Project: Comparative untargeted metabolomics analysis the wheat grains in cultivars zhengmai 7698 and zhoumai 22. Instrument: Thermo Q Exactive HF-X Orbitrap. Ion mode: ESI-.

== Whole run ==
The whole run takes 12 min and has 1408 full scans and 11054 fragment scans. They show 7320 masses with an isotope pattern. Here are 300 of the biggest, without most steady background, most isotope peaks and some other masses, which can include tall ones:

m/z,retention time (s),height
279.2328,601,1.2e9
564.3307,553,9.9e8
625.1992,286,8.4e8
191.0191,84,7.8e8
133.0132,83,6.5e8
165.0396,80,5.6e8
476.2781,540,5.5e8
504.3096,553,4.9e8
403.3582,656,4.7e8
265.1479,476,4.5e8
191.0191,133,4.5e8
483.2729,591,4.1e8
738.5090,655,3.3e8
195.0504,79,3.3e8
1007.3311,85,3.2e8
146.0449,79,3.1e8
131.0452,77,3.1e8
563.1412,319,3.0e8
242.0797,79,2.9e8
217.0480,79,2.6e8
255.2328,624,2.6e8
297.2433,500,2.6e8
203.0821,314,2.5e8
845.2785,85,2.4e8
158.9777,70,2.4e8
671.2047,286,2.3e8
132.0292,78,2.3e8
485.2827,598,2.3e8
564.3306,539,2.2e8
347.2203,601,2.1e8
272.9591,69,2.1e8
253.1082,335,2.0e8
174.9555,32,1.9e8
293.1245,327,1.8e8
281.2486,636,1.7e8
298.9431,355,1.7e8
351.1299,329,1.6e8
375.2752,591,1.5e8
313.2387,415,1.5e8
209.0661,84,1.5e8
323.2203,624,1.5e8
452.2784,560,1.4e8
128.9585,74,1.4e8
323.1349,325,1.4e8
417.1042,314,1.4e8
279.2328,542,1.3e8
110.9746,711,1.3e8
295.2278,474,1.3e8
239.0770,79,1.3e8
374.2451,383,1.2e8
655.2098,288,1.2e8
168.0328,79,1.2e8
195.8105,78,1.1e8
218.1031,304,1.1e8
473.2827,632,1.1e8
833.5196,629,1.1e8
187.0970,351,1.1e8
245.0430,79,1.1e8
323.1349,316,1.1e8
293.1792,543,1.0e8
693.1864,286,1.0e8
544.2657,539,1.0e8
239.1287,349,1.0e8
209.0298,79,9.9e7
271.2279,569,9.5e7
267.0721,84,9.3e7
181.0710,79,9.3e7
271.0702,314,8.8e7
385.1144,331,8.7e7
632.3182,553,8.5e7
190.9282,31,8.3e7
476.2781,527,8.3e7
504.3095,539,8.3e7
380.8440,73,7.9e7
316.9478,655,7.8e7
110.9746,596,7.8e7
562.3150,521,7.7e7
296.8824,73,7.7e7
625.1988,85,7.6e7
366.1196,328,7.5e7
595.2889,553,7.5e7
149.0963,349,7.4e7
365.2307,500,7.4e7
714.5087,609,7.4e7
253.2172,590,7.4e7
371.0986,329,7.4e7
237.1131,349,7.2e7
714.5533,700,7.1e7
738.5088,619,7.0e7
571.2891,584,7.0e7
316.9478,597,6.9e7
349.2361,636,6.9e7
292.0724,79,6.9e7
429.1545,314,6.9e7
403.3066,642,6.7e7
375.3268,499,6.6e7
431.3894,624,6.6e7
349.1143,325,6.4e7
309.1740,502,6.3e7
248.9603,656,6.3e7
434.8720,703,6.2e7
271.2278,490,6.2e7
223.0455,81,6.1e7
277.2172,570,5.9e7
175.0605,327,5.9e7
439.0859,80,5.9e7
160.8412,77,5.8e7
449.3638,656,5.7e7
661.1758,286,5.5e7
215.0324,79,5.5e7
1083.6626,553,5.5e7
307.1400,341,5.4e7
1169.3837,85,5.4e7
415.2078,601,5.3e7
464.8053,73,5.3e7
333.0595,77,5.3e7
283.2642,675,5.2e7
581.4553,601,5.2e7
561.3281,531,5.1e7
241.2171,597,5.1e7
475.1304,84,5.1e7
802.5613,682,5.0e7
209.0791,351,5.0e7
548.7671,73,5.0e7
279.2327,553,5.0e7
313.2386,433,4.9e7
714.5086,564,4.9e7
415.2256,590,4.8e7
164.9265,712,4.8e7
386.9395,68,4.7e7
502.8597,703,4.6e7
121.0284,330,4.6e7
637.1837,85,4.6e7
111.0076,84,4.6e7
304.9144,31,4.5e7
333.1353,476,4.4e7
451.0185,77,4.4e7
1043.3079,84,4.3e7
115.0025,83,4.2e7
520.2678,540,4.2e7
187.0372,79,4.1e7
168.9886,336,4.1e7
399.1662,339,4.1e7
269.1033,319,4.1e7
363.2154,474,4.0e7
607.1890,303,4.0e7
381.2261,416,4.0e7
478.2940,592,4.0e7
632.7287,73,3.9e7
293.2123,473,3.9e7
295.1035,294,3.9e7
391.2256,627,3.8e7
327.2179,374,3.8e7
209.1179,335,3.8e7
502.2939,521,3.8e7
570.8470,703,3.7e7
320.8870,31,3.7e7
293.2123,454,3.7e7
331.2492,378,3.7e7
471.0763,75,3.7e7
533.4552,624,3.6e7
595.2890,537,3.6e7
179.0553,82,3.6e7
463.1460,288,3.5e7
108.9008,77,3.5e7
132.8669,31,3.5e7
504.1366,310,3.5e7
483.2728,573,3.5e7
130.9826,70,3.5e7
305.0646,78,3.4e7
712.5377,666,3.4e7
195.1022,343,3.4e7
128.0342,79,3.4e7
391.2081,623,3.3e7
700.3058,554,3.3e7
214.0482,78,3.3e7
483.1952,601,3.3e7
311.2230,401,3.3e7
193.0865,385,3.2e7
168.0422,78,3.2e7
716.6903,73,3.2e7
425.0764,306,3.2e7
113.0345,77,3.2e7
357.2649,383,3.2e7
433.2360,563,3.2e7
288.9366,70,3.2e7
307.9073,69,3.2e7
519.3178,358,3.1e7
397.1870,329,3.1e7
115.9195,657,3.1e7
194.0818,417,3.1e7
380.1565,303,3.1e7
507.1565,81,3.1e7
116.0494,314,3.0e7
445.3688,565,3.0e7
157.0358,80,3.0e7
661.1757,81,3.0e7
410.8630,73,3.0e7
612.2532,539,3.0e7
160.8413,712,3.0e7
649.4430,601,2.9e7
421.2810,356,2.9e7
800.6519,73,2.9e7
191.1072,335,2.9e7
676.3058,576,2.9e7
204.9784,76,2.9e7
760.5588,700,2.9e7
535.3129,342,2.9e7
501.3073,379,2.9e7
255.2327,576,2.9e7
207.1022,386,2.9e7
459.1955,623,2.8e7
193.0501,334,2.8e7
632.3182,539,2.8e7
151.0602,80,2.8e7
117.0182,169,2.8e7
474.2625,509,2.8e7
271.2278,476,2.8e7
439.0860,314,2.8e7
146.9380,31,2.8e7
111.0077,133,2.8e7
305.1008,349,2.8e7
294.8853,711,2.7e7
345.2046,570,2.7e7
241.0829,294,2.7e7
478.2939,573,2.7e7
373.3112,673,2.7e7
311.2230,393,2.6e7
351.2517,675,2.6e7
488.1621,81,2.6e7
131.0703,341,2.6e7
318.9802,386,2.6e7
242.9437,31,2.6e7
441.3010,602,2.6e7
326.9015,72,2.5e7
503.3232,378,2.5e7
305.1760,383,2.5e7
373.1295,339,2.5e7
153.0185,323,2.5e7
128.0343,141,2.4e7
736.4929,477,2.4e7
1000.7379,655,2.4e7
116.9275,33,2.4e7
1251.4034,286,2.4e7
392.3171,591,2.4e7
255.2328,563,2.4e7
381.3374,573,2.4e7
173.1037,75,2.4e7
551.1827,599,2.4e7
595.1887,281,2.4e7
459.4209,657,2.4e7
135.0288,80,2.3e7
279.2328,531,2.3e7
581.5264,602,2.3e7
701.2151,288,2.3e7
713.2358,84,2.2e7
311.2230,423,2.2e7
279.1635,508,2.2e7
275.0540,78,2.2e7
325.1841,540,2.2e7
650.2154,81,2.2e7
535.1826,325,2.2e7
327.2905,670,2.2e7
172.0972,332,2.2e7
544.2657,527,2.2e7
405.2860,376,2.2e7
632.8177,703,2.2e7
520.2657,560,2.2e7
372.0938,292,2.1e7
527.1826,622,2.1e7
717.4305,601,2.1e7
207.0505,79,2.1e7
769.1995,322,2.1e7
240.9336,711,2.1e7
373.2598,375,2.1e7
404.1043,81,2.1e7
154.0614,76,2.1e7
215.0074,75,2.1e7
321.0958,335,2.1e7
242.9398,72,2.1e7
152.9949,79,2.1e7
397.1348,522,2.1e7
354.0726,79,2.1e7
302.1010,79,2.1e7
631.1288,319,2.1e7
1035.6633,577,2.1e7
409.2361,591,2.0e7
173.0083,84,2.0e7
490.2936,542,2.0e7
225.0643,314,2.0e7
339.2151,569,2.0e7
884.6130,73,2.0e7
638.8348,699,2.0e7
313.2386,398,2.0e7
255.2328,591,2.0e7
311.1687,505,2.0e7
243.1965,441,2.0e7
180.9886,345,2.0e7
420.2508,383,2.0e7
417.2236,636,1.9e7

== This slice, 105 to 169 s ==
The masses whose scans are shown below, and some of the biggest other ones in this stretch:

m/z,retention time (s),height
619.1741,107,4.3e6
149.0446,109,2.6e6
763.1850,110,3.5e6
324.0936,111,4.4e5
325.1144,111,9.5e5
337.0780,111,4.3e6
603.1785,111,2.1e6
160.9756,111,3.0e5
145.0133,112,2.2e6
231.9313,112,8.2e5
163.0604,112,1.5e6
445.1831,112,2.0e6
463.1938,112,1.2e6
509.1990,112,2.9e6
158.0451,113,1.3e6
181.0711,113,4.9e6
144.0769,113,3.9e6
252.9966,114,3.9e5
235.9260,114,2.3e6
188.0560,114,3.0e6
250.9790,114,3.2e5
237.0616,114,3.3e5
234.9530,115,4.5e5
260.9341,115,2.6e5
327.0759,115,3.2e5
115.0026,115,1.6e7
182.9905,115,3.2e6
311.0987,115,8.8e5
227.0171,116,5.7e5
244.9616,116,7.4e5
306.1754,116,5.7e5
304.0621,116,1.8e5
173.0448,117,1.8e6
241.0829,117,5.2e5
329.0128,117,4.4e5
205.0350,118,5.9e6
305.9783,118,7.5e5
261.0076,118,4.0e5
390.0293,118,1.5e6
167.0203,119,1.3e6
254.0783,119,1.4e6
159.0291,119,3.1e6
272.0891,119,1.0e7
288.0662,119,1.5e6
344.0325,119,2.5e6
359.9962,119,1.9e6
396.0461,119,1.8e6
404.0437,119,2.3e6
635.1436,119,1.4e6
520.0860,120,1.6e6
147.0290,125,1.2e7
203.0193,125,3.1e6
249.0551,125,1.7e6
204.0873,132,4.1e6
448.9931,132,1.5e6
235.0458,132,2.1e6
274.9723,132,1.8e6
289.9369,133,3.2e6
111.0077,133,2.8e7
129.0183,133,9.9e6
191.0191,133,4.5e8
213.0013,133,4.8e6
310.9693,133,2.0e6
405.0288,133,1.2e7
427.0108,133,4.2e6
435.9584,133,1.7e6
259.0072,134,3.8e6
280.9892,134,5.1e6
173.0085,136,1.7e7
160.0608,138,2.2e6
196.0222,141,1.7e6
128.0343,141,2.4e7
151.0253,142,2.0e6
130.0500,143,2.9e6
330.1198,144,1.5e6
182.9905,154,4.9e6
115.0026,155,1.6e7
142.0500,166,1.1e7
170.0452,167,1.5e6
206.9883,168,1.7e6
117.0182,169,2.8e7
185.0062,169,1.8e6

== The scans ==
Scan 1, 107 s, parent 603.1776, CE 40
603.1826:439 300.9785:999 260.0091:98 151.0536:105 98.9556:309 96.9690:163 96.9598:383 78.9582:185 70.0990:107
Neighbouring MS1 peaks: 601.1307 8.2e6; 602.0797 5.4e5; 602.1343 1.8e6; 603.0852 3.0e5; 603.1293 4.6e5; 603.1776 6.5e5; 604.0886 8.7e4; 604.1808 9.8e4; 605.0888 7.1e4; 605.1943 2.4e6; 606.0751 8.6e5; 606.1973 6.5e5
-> Tentative composition C22H35O19-. A better scan would help confirm this. Some main peaks are unassigned, so the spectrum may be mixed. The spectrum may be mixed.

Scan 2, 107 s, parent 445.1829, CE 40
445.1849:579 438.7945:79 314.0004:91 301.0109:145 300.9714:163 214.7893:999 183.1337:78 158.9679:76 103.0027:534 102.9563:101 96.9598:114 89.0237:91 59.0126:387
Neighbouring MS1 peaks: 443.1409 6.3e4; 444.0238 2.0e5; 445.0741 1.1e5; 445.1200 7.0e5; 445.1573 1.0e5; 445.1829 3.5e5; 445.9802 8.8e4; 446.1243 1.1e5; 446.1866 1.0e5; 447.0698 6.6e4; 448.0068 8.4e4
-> No annotation. The spectrum may be mixed.

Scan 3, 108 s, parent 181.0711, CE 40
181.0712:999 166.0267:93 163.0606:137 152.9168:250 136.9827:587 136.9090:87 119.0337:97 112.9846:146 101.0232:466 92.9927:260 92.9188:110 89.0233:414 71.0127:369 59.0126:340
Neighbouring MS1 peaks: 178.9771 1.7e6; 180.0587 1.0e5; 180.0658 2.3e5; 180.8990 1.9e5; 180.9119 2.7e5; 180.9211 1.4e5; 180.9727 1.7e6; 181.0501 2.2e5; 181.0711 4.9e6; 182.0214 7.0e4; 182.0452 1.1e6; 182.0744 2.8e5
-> Likely Mannitol, OCC(O)C(O)C(O)C(O)CO or a close isomer (C6H14O6, [M-H]-). Likely class: Organooxygen compounds.
Fragment ions:
- 59.0126 C2H3O2-
- 71.0127 C3H3O2-
- 89.0233 C3H5O3- loss of C3H8O3
- 101.0232 C4H5O3-
- 119.0337 C4H7O4- loss of C2H6O2
- 163.0606 C6H11O5- loss of H2O
- 181.0712 precursor

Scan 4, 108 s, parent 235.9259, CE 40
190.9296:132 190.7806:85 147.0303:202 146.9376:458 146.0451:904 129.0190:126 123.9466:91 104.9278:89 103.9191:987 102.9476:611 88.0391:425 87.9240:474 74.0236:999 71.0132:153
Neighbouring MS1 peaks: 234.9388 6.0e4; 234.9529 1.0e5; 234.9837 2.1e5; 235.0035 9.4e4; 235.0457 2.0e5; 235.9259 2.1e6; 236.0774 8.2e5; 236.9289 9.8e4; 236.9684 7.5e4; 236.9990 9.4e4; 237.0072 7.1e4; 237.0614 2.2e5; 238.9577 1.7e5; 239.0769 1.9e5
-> Likely inorganic or metal-containing ion. A better scan would help confirm this.

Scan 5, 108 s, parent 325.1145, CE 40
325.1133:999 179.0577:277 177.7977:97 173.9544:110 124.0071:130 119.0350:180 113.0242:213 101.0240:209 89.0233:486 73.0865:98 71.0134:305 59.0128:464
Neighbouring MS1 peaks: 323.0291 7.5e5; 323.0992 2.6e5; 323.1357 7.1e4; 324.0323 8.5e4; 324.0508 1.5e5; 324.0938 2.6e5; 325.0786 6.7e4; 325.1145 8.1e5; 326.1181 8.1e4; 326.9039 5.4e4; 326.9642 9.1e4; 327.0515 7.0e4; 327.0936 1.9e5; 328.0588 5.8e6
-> [M-H]- of C12H22O10; a weak lead is CC1OC(OC2OC(CO)C(O)C(O)C2O)C(O)C(O)C1O or something close to it. Likely class: Organooxygen compounds.
Chance of each structure for C12H22O10 [M-H]-:
- 34% CC1OC(OC2OC(CO)C(O)C(O)C2O)C(O)C(O)C1O
- 4% OCC1OC(OC2C(CO)OCC(O)C2O)C(O)C(O)C1O
- 4% beta-Glcp-(1->3)-Fucp, CC1OC(O)C(O)C(OC2OC(CO)C(O)C(O)C2O)C1O
- 58% none of these
Fragment ions:
- 59.0128 C2H3O2-
- 71.0134 C3H3O2-
- 89.0233 C3H5O3-
- 101.0240 C4H5O3-
- 113.0242 C5H5O3-
- 119.0350 C4H7O4-
- 325.1133 precursor

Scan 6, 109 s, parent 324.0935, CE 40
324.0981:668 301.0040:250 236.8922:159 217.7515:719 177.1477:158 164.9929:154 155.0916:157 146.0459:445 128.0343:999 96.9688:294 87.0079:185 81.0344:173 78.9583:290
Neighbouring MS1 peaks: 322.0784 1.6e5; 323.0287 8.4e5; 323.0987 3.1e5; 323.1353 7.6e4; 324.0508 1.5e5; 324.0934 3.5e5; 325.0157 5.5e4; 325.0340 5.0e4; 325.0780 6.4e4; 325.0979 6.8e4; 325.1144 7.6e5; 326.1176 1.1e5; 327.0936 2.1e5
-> Unassigned.

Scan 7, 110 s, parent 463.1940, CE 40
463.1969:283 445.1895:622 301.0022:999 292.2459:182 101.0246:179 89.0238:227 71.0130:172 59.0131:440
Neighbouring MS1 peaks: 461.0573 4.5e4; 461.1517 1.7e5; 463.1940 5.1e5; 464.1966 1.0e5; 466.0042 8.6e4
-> Unassigned.

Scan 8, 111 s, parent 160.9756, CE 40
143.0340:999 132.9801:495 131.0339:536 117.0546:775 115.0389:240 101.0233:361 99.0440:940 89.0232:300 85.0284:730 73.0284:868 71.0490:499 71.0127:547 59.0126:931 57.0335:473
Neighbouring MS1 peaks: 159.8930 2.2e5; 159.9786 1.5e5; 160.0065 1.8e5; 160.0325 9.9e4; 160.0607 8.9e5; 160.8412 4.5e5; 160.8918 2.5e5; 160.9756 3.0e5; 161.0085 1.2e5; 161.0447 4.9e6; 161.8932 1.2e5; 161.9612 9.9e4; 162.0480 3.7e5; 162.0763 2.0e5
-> Losses from the precursor: CO to 132.9801. The spectrum may be mixed.

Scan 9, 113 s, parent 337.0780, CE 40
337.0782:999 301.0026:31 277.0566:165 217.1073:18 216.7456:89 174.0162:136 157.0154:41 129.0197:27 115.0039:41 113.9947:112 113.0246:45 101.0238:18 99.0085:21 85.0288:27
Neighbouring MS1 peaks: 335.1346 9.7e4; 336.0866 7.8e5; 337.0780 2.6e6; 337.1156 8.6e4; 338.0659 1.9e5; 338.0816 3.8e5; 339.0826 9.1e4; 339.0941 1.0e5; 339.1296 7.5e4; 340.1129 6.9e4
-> Unassigned.

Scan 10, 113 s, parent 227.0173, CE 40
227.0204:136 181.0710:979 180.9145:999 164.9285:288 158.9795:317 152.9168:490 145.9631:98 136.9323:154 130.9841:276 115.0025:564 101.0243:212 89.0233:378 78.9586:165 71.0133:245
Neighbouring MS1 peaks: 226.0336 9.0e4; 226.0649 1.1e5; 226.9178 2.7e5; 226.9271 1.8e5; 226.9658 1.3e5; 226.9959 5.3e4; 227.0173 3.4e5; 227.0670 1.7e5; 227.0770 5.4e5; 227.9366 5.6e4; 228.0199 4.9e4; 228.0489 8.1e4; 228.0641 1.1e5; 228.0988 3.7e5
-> The ion is C7H8NaO7-. This ion alone may not settle the call. Some main peaks are unassigned, so the spectrum may be mixed. The spectrum may be mixed.

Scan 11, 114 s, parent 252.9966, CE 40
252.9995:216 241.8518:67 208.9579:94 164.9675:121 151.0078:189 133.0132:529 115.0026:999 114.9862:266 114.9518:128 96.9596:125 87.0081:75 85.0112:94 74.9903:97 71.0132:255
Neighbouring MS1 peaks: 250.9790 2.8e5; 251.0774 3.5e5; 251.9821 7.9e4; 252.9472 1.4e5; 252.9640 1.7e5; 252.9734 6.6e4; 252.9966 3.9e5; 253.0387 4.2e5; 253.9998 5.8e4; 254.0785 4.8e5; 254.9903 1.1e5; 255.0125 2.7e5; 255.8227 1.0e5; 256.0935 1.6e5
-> Tentative formulas, best first: C6H9N2O5S2-, score 0.21. The spectrum may be mixed.

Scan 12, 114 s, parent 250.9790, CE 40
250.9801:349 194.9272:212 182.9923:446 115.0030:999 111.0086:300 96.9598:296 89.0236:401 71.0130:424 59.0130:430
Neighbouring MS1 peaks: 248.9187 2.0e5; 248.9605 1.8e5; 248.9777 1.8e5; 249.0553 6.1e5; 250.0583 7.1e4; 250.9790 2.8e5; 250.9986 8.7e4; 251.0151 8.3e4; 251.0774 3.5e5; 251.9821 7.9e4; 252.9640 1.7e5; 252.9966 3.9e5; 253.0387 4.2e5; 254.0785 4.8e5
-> No confident match or formula. The spectrum may be mixed.

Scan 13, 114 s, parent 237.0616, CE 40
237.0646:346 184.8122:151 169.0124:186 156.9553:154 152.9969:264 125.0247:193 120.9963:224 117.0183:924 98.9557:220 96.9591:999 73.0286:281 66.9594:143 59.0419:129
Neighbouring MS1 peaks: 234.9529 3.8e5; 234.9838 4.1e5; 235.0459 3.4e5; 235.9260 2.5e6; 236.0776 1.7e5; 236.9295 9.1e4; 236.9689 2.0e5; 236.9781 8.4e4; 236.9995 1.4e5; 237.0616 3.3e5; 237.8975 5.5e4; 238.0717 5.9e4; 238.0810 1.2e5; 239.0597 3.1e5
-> Tentative composition C8H13O8-. This ion alone may not settle the call. The spectrum may be mixed.

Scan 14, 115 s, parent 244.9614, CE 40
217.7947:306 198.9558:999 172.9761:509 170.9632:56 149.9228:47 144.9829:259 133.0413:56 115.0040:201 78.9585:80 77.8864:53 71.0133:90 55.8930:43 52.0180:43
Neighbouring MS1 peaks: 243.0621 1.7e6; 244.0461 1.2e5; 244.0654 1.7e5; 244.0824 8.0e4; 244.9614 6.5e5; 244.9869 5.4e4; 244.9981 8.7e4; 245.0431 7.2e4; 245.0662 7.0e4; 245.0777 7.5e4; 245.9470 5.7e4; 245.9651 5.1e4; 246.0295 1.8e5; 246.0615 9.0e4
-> Likely inorganic or metal-containing ion.

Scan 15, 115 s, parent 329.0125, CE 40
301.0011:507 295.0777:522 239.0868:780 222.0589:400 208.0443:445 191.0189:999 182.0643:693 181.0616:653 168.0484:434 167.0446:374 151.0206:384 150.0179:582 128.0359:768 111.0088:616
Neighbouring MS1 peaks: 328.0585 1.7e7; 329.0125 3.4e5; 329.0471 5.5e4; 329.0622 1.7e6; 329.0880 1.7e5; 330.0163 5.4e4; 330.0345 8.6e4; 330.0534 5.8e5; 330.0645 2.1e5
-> Unknown. The spectrum may be mixed.

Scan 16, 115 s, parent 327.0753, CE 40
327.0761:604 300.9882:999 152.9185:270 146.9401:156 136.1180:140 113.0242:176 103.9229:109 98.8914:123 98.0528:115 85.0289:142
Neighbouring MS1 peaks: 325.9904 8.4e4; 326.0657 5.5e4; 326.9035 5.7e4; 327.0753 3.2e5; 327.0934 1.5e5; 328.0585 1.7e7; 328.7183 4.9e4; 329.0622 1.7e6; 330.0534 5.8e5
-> Unknown.

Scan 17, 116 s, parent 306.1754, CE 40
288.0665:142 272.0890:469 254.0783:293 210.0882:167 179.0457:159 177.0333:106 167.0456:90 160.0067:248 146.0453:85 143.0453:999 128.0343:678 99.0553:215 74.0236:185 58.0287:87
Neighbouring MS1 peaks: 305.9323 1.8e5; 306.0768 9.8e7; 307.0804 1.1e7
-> Not annotated. The spectrum may be mixed.

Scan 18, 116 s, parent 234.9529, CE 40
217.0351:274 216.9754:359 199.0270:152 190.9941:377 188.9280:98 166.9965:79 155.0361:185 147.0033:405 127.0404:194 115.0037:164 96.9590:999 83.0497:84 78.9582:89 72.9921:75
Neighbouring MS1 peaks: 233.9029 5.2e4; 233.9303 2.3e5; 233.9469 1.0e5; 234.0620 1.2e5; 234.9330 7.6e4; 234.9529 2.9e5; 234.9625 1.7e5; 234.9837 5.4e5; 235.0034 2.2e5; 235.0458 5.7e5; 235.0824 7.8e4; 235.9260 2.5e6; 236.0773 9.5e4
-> No confident match or formula. The spectrum may be mixed.

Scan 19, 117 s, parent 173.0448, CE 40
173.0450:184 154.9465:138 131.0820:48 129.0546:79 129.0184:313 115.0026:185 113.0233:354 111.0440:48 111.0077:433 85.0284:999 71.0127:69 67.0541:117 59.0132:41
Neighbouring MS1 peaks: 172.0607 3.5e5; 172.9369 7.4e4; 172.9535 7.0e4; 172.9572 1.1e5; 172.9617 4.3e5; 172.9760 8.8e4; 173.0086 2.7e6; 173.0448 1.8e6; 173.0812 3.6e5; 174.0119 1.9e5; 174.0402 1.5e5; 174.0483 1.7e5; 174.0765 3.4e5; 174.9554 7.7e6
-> Tentative composition C7H9O5-. The spectrum may be mixed.
Fragment ions:
- 59.0132 C2H3O2-
- 67.0541 C5H7-
- 71.0127 C3H3O2-
- 85.0284 C4H5O2- loss of C3H4O3
- 111.0077 C5H3O3- loss of C2H6O2
- 111.0440 C6H7O2- loss of CH2O3
- 113.0233 C5H5O3- loss of C2H4O2
- 115.0026 C4H3O4- loss of C3H6O
- 129.0184 C5H5O4- loss of C2H4O
- 129.0546 C6H9O3- loss of CO2
- 173.0450 precursor

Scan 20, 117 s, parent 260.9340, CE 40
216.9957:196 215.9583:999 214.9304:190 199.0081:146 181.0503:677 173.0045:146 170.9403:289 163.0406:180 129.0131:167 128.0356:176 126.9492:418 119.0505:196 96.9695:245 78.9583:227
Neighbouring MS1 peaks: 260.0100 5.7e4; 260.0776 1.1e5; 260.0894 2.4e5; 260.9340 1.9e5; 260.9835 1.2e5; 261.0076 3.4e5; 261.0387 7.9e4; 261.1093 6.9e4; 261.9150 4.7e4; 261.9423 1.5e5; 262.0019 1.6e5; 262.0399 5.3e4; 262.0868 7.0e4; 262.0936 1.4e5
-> Unknown. The spectrum may be mixed.

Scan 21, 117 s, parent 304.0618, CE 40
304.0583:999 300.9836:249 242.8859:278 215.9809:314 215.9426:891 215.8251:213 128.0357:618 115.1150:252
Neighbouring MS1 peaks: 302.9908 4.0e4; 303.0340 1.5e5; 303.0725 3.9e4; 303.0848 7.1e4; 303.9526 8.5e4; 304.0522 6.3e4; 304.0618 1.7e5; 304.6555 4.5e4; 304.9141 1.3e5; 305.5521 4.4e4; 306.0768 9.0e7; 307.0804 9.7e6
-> Likely inorganic or metal-containing ion. The spectrum may be mixed.

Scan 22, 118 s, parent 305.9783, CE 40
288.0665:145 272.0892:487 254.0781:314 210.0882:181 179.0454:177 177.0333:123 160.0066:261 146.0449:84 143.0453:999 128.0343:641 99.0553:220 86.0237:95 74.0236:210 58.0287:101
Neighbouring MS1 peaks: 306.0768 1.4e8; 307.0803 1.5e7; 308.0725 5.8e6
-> Not annotated. The spectrum may be mixed.

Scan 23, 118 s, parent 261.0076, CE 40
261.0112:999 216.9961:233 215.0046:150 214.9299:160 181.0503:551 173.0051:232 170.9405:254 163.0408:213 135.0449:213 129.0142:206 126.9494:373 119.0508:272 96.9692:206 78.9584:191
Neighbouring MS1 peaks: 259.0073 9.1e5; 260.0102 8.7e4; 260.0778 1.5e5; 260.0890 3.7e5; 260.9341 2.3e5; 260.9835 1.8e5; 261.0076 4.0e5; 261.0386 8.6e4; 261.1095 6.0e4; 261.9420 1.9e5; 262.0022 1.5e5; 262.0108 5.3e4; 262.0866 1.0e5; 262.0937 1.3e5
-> Losses from the precursor: SO3 to 181.0503. The spectrum may be mixed.

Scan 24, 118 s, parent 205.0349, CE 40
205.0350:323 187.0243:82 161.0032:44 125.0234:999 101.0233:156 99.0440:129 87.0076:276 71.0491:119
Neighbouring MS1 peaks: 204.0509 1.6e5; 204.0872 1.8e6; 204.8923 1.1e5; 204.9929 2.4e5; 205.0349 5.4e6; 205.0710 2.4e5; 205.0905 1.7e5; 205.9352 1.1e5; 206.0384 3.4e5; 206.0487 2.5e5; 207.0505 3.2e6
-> Level 2: 2-methylcitrate | C7H10O7 | [M-H]- | OC(=O)C(C)C(O)(CC(=O)O)C(=O)O. Class: Carboxylic acids and derivatives.
Fragment ions:
- 71.0491 C4H7O-
- 87.0076 C3H3O3-
- 99.0440 C5H7O2-
- 101.0233 C4H5O3-
- 125.0234 C6H5O3- loss of CH4O4
- 187.0243 C7H7O6- loss of H2O
- 205.0350 precursor

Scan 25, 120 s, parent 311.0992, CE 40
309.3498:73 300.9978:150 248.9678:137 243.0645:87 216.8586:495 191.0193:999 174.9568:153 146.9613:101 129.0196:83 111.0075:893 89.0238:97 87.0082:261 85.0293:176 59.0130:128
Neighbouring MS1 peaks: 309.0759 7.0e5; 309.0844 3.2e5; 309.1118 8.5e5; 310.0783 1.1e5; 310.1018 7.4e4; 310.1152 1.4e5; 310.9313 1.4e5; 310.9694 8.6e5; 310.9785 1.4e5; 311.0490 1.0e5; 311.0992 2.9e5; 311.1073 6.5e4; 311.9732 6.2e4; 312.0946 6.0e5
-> The ion is C11H19O10-.
Fragment ions:
- 59.0130 C2H3O2-
- 85.0293 C4H5O2-
- 87.0082 C3H3O3-
- 89.0238 C3H5O3-
- 111.0075 C5H3O3-
- 191.0193 C6H7O7-

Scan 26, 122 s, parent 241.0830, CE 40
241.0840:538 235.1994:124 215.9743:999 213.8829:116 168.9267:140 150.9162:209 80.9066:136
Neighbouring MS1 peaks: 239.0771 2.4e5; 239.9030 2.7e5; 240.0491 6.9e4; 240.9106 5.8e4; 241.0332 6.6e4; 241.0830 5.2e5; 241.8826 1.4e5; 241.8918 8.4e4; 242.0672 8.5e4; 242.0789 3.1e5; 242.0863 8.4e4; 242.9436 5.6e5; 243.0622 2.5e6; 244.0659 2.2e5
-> Likely inorganic or metal-containing ion. A better scan would help confirm this.

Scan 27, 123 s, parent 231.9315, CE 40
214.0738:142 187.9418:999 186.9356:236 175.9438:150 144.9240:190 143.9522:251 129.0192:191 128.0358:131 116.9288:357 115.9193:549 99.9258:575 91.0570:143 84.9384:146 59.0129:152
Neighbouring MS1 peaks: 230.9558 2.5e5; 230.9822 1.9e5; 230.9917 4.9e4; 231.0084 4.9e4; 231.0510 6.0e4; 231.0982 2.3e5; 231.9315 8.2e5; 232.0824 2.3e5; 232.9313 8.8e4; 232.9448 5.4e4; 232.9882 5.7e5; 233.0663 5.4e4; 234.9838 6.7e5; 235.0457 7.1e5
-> Likely inorganic or metal-containing ion.

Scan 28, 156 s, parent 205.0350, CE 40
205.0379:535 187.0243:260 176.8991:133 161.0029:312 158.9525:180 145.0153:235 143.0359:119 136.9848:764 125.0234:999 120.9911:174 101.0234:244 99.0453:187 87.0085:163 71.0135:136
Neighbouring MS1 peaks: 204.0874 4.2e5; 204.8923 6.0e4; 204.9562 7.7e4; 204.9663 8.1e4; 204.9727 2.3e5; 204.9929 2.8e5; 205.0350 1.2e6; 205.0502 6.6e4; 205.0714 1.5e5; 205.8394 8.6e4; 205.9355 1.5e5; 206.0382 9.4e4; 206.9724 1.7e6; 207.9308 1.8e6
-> No confident match or formula.

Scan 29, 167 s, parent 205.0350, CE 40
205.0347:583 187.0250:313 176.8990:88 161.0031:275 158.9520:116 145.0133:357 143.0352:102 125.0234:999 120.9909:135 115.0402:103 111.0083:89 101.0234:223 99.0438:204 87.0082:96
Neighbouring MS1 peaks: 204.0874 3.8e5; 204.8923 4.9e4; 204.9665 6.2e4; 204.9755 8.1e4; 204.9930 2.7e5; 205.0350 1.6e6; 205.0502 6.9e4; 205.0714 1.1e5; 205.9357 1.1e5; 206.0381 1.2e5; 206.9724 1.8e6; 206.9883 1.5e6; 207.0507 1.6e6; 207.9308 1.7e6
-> The ion is C7H9O7-. Likely class: Carboxylic acids and derivatives.
Fragment ions:
- 87.0082 C3H3O3-
- 99.0438 C5H7O2-
- 101.0234 C4H5O3-
- 111.0083 C5H3O3- loss of C2H6O4
- 115.0402 C5H7O3- loss of C2H2O4
- 125.0234 C6H5O3- loss of CH4O4
- 145.0133 C5H5O5- loss of C2H4O2
- 205.0347 precursor

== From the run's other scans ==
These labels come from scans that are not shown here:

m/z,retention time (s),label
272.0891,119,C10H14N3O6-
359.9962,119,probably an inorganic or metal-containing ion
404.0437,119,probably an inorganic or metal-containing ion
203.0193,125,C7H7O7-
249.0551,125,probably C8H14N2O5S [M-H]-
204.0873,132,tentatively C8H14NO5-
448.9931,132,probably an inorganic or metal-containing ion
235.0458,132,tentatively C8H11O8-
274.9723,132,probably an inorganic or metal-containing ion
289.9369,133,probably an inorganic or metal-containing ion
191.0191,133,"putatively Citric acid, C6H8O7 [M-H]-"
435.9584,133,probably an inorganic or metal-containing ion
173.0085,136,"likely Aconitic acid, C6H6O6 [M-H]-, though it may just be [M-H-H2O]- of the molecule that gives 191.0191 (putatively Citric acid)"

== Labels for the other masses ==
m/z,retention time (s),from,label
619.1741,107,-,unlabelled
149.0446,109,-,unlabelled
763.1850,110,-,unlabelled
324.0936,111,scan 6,unlabelled
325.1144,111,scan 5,"tentatively CC1OC(OC2OC(CO)C(O)C(O)C2O)C(O)C(O)C1O or an isomer, C12H22O10 [M-H]-"
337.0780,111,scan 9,unlabelled
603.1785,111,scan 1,tentatively C22H35O19- (the spectrum may be mixed)
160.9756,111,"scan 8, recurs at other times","unlabelled (perhaps background, or a peak's tail)"
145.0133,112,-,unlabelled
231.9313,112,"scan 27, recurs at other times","probably an inorganic or metal-containing ion (perhaps background, or a peak's tail)"
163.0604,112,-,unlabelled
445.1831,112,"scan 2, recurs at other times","unlabelled (perhaps background, or a peak's tail)"
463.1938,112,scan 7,unlabelled
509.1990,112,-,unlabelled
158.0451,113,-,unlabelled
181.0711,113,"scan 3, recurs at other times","likely Mannitol or an isomer, C6H14O6 [M-H]- (perhaps background, or a peak's tail)"
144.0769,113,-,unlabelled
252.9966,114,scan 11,unlabelled
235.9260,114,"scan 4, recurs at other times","probably an inorganic or metal-containing ion (perhaps background, or a peak's tail)"
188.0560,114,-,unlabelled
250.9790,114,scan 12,unlabelled
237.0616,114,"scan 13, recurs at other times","tentatively C8H13O8- (the spectrum may be mixed) (perhaps background, or a peak's tail)"
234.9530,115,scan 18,unlabelled
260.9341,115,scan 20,unlabelled
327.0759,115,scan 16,unlabelled
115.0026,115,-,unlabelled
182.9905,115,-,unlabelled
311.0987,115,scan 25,C11H19O10-
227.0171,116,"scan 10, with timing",probably [M+Na-2H]- of the molecule that gives 205.0350 (putatively 2-methylcitrate)
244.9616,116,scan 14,probably an inorganic or metal-containing ion
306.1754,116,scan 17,unlabelled
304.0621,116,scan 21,probably an inorganic or metal-containing ion
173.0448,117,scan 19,tentatively C7H9O5- (the spectrum may be mixed)
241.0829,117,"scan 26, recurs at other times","probably an inorganic or metal-containing ion (perhaps background, or a peak's tail)"
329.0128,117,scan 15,unlabelled
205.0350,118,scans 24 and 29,"putatively 2-methylcitrate, C7H10O7 [M-H]-"
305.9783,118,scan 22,unlabelled
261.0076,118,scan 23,unlabelled
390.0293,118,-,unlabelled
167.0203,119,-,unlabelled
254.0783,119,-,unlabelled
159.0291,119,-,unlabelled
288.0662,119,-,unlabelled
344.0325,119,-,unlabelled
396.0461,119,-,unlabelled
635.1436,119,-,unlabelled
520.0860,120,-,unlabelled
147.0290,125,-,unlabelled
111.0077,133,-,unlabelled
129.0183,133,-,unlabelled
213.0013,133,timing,probably [M+Na-2H]- of the molecule that gives 191.0191 (putatively Citric acid)
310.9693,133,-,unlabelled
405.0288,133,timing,probably [2M+Na-2H]- of the molecule that gives 191.0191 (putatively Citric acid)
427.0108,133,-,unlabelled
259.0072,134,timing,probably [M-H+HCOONa]- of the molecule that gives 191.0191 (putatively Citric acid)
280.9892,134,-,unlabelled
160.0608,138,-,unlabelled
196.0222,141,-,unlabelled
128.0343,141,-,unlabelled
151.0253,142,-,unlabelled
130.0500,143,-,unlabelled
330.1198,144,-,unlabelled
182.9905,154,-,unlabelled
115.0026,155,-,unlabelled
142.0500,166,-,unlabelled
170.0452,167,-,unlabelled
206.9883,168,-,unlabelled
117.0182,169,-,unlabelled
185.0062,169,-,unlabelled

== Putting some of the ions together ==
- At 118 s, 2 masses probably come from one molecule, putatively 2-methylcitrate (C7H10O7): 205.0350 [M-H]- and 227.0171 [M+Na-2H]-.
- At 133 s, 4 masses probably come from one molecule, putatively Citric acid (C6H8O7): 191.0191 [M-H]-, 213.0013 [M+Na-2H]-, 259.0072 [M-H+HCOONa]- and 405.0288 [2M+Na-2H]-.